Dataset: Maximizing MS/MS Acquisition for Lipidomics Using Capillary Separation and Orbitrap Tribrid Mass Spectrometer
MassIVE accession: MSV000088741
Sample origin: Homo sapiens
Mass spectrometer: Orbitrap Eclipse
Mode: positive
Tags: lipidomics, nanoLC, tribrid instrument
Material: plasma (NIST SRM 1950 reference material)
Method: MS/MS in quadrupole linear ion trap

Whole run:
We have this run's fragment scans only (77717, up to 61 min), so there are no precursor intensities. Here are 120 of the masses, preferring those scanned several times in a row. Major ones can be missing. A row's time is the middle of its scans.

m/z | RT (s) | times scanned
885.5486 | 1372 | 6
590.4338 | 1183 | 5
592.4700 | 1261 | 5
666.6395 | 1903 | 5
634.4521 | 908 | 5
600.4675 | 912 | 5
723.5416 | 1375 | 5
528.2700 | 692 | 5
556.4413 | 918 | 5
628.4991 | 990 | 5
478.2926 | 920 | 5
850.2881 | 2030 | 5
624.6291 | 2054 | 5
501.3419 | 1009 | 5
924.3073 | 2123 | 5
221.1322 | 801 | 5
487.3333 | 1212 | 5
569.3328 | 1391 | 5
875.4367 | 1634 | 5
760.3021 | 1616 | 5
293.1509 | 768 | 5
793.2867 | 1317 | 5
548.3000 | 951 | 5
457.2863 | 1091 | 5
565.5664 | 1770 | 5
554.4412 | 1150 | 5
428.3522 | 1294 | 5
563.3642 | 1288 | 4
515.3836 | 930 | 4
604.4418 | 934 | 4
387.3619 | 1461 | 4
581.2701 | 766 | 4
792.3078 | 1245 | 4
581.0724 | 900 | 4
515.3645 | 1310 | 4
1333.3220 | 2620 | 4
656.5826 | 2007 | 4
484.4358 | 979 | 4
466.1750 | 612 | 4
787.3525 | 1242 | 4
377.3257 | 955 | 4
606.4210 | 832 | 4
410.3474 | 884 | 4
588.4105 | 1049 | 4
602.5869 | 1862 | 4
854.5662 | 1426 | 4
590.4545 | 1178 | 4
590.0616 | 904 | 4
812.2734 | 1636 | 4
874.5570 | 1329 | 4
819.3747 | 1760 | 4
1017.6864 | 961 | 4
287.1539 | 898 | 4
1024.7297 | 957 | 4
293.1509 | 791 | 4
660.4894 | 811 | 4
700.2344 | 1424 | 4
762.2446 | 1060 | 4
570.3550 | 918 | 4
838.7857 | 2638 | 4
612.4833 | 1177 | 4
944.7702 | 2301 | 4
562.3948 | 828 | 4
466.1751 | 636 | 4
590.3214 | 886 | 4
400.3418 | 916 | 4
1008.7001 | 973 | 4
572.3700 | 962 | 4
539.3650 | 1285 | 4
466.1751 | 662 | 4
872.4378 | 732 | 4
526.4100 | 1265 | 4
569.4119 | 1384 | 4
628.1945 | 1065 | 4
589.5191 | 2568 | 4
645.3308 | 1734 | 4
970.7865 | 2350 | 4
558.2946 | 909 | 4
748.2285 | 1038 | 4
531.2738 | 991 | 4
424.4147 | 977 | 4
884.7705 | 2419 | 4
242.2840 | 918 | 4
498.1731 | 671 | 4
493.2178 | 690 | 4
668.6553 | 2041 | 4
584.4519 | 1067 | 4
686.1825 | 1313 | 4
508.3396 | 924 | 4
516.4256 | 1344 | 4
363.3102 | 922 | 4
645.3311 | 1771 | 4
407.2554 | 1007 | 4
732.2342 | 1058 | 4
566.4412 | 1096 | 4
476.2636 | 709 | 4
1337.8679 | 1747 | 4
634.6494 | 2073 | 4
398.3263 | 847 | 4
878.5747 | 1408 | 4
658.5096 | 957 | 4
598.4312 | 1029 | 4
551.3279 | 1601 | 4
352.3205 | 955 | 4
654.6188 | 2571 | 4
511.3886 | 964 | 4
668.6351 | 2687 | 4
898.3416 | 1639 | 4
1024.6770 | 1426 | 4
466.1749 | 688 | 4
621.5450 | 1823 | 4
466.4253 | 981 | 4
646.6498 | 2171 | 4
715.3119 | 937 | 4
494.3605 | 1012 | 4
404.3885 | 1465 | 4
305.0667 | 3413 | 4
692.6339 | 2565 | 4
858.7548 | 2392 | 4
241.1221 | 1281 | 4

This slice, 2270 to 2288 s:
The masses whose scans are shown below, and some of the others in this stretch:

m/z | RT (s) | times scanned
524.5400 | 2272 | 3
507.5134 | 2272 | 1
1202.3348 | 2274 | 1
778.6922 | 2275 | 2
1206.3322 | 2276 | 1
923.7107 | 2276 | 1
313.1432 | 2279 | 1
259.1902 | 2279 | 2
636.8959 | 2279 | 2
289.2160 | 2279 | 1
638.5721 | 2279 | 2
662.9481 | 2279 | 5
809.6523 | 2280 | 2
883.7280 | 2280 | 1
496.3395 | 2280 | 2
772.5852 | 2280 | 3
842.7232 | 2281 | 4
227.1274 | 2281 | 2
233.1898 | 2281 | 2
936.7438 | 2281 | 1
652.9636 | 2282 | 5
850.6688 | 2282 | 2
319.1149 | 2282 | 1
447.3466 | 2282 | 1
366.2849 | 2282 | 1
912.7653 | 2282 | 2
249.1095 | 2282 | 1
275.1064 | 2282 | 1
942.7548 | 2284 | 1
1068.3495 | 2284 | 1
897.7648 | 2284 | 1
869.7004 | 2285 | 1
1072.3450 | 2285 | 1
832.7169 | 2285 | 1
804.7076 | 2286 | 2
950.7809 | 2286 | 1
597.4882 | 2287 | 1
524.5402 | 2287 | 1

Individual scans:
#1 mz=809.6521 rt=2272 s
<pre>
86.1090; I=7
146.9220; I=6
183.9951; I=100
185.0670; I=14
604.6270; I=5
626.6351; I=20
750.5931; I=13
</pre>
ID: Likely the lipid SM 42:4;O2 (C47H89N2O6P, [M+H]+). This scan alone may not settle the call.
Peak assignments:
  185.0670 C4H14N2O4P+

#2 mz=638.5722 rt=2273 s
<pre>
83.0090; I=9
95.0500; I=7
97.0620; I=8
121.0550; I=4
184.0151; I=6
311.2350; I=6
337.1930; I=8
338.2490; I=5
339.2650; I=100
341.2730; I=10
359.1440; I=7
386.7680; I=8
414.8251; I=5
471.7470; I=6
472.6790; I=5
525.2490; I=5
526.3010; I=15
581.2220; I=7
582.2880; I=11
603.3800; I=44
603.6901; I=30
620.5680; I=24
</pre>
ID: Best ion formula, uncertain: C39H76NO5+.

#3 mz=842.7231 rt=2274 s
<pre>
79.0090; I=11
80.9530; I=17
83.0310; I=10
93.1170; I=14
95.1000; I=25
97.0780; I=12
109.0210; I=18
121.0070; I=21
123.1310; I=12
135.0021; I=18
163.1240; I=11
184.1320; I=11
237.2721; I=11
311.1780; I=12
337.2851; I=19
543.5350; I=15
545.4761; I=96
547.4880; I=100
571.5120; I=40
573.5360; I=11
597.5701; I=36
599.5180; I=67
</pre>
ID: Best ion formula, uncertain: C53H96NO6+.

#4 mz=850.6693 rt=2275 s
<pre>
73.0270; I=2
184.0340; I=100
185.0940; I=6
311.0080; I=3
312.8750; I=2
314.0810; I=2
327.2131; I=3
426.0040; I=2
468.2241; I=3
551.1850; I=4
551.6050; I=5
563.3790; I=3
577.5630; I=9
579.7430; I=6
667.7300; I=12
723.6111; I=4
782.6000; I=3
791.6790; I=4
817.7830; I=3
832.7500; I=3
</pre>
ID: Best ion formula, uncertain: C50H93NO7P+. Much of the strong signal is not assigned to this ion.

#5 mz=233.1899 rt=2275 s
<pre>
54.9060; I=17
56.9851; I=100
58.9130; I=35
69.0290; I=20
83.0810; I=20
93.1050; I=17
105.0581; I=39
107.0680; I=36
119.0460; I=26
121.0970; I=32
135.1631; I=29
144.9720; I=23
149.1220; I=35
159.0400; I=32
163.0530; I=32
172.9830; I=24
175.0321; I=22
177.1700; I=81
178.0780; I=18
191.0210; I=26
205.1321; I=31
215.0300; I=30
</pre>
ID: Not annotated.

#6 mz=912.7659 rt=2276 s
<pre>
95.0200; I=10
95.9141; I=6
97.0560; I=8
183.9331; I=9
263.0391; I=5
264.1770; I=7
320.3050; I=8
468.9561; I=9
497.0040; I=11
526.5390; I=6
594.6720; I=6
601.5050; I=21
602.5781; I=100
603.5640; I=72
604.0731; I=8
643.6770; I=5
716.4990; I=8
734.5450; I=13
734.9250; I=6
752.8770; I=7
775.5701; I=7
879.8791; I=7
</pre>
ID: Best ion formula, uncertain: C57H102NO7+. This ion alone may not settle the call.
Peak assignments:
  602.5781 C44H74+•
  601.5050 C38H67NO4+•

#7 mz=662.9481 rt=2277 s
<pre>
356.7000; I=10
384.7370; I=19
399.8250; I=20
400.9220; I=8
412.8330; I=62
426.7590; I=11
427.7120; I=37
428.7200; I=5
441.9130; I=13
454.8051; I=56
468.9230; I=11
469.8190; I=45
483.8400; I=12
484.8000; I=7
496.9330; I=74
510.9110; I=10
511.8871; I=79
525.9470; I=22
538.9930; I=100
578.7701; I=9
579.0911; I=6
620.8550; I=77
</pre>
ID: Reads as inorganic or metal-containing ion.

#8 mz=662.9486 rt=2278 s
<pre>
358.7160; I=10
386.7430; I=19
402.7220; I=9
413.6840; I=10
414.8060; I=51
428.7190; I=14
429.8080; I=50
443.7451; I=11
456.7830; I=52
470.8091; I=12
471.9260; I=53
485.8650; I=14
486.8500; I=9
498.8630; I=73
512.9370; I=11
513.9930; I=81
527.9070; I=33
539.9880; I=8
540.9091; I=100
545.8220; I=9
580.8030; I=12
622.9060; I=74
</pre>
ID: Reads as inorganic or metal-containing ion.

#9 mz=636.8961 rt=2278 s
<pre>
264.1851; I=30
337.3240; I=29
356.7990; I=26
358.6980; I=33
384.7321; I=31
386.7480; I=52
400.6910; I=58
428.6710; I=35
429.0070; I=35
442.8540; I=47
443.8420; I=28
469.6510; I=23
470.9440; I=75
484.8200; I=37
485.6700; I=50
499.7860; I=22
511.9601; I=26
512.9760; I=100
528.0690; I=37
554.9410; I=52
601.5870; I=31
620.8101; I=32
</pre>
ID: Reads as inorganic or metal-containing ion.

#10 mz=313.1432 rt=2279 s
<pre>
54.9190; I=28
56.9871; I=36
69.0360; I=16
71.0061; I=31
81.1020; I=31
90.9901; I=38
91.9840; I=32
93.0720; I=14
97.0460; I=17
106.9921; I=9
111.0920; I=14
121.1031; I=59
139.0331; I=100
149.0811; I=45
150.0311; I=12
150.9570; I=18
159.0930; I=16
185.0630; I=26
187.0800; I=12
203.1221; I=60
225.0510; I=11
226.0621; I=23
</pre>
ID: Not annotated.

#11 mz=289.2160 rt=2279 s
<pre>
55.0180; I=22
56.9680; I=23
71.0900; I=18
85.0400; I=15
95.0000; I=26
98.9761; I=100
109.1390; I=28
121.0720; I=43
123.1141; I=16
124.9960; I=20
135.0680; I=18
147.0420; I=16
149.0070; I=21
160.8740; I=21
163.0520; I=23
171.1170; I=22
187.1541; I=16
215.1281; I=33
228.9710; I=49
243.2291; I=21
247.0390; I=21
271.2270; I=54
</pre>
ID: Best ion formula, uncertain: C19H29O2+. Much of the strong signal is not assigned to this ion.

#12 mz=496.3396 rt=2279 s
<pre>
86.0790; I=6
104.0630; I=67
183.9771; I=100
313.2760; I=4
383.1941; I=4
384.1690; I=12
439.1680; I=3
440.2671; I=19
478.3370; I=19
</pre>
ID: Best ion formula, uncertain: C24H51NO7P+.

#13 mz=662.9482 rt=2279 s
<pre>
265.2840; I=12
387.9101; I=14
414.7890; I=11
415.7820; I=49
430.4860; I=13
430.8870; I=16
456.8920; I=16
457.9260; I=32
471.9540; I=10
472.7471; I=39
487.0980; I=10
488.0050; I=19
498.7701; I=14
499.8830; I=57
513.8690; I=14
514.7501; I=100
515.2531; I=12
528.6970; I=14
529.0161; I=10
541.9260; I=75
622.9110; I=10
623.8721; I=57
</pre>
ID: Reads as inorganic or metal-containing ion.

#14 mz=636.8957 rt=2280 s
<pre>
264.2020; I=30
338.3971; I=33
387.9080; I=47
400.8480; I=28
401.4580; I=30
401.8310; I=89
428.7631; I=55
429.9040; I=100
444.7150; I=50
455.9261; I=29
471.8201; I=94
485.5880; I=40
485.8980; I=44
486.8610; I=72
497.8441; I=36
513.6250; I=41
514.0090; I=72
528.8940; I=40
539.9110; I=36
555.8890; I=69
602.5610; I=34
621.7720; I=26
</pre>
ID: Reads as inorganic or metal-containing ion.

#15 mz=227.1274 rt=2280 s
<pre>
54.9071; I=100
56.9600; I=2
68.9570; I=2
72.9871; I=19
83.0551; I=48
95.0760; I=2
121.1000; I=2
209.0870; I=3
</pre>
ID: Best ion formula, uncertain: C12H19O4+. This scan alone may not settle the call. Much of the strong signal is not assigned to this ion.

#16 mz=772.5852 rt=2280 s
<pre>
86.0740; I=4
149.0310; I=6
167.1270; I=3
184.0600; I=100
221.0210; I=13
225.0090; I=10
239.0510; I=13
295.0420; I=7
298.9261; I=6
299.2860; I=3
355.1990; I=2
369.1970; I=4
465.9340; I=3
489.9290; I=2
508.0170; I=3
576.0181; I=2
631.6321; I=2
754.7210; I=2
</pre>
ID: Best ion formula, uncertain: C43H83NO8P+. Class: Glycerophospholipids.
Peak assignments:
  221.0210 C7H10O6P+
  184.0600 C8H10NO4+

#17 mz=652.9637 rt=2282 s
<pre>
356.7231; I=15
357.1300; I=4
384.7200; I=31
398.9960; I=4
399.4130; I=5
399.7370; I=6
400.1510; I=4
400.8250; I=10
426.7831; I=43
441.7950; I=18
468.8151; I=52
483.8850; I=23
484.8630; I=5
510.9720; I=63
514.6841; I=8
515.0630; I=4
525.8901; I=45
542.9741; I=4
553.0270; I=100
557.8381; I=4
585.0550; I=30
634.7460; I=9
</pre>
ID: Reads as inorganic or metal-containing ion.

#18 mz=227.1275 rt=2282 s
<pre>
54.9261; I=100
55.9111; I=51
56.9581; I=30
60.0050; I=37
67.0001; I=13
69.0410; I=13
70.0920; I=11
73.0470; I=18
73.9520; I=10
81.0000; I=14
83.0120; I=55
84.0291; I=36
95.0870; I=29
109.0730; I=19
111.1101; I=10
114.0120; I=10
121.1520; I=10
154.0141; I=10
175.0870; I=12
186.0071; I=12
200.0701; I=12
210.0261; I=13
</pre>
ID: Best ion formula, uncertain: C12H19O4+. This scan alone may not settle the call. Much of the strong signal is not assigned to this ion.

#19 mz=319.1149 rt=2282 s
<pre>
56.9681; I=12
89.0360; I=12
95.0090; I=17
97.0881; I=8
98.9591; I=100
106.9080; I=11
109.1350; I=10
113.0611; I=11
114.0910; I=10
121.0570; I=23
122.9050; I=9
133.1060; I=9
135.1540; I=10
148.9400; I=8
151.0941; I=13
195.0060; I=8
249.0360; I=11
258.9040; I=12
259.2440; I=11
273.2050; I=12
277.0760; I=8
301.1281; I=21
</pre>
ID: Best ion formula, uncertain: C15H20NaO6+. Much of the strong signal is not assigned to this ion.

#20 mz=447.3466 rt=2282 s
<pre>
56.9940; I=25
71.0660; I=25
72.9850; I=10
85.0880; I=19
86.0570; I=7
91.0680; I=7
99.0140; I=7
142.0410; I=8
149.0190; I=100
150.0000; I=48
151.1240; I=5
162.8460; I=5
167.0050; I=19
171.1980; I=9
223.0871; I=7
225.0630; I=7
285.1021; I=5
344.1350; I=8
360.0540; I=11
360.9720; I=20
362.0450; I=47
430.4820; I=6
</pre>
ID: Best ion formula, uncertain: C28H47O4+. Much of the strong signal is not assigned to this ion.

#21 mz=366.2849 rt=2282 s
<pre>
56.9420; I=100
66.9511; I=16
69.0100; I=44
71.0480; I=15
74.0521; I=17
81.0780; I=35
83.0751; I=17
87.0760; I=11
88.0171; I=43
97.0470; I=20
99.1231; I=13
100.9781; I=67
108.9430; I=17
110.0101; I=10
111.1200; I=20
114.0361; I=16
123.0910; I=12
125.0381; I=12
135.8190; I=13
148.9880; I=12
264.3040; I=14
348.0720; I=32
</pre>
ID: Unknown.

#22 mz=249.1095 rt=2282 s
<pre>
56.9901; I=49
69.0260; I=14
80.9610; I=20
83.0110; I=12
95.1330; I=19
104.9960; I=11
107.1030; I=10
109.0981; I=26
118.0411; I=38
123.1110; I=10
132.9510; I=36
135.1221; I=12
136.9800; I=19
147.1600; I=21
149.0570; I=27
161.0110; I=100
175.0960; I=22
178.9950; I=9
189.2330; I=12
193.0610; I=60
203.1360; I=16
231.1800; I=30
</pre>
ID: Best ion formula, uncertain: C12H18NaO4+. This ion alone may not settle the call. Much of the strong signal is not assigned to this ion.

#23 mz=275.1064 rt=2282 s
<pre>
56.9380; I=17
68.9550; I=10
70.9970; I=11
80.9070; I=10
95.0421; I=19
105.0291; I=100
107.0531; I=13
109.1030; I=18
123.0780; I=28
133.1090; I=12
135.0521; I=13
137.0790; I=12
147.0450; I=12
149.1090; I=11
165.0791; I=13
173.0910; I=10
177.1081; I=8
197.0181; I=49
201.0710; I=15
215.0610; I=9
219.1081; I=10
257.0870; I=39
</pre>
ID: Neutral losses: C6H12O6 to 95.0421.

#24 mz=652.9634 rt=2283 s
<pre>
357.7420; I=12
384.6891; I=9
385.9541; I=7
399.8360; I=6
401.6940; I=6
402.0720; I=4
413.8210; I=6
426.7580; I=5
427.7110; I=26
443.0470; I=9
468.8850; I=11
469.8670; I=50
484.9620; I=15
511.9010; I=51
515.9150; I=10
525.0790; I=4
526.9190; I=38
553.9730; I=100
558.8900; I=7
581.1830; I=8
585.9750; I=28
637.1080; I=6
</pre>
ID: Reads as inorganic or metal-containing ion.

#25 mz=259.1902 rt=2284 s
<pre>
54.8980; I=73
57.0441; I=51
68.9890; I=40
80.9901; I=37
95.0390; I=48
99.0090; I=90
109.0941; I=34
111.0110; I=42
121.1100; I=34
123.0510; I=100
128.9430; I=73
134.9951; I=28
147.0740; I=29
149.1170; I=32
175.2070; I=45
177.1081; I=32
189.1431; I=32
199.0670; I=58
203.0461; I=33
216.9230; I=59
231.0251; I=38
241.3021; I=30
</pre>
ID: No confident match or formula.

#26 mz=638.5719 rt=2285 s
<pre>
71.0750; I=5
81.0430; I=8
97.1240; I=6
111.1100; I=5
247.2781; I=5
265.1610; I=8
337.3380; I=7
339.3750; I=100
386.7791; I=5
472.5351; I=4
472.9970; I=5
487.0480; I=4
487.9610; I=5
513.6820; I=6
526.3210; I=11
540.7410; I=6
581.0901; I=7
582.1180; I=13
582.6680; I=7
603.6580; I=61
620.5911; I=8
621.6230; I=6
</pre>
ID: Best ion formula, uncertain: C39H76NO5+. Much of the strong signal is not assigned to this ion.

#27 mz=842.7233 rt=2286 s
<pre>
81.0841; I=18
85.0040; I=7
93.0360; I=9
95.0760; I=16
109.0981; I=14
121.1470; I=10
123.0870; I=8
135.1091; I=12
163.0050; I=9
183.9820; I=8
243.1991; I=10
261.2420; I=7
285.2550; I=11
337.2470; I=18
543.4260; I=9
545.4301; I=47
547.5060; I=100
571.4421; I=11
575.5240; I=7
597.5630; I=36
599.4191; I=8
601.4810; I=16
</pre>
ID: Best ion formula, uncertain: C53H96NO6+.

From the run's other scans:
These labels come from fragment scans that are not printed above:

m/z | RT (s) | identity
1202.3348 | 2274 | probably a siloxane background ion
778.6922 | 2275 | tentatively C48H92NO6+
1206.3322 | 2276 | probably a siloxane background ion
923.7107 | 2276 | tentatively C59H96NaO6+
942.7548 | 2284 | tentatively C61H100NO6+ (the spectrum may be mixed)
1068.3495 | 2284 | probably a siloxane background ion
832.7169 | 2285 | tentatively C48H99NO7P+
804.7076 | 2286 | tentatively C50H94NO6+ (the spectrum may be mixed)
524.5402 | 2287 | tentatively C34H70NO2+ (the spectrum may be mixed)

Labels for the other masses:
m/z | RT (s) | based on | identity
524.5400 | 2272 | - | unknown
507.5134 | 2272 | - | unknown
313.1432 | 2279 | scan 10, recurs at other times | unknown (perhaps background, or a peak's tail)
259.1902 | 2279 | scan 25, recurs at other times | unknown (perhaps background, or a peak's tail)
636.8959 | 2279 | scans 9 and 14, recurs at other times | probably an inorganic or metal-containing ion (perhaps background, or a peak's tail)
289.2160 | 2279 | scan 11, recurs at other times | tentatively C19H29O2+ (the spectrum may be mixed) (perhaps background, or a peak's tail)
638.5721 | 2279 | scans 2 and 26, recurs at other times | tentatively C39H76NO5+ (perhaps background, or a peak's tail)
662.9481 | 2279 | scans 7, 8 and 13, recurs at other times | probably an inorganic or metal-containing ion (perhaps background, or a peak's tail)
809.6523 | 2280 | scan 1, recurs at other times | likely SM 42:4;O2, C47H89N2O6P [M+H]+ (perhaps background, or a peak's tail)
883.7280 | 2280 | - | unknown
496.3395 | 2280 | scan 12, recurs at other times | tentatively C24H51NO7P+ (perhaps background, or a peak's tail)
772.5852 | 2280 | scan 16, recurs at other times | tentatively C43H83NO8P+ (perhaps background, or a peak's tail)
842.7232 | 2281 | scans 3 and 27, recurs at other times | tentatively C53H96NO6+ (perhaps background, or a peak's tail)
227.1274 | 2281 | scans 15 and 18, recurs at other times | tentatively C12H19O4+ (the spectrum may be mixed) (perhaps background, or a peak's tail)
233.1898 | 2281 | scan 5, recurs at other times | unknown (perhaps background, or a peak's tail)
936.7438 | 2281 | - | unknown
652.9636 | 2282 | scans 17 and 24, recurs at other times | probably an inorganic or metal-containing ion (perhaps background, or a peak's tail)
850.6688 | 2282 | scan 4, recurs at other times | tentatively C50H93NO7P+ (the spectrum may be mixed) (perhaps background, or a peak's tail)
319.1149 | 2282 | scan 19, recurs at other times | tentatively C15H20NaO6+ (the spectrum may be mixed) (perhaps background, or a peak's tail)
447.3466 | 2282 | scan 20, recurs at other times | tentatively C28H47O4+ (the spectrum may be mixed) (perhaps background, or a peak's tail)
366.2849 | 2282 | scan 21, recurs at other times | unknown (perhaps background, or a peak's tail)
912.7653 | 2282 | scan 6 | tentatively C57H102NO7+
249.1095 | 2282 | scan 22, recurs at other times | tentatively C12H18NaO4+ (the spectrum may be mixed) (perhaps background, or a peak's tail)
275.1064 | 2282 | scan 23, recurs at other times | unknown (perhaps background, or a peak's tail)
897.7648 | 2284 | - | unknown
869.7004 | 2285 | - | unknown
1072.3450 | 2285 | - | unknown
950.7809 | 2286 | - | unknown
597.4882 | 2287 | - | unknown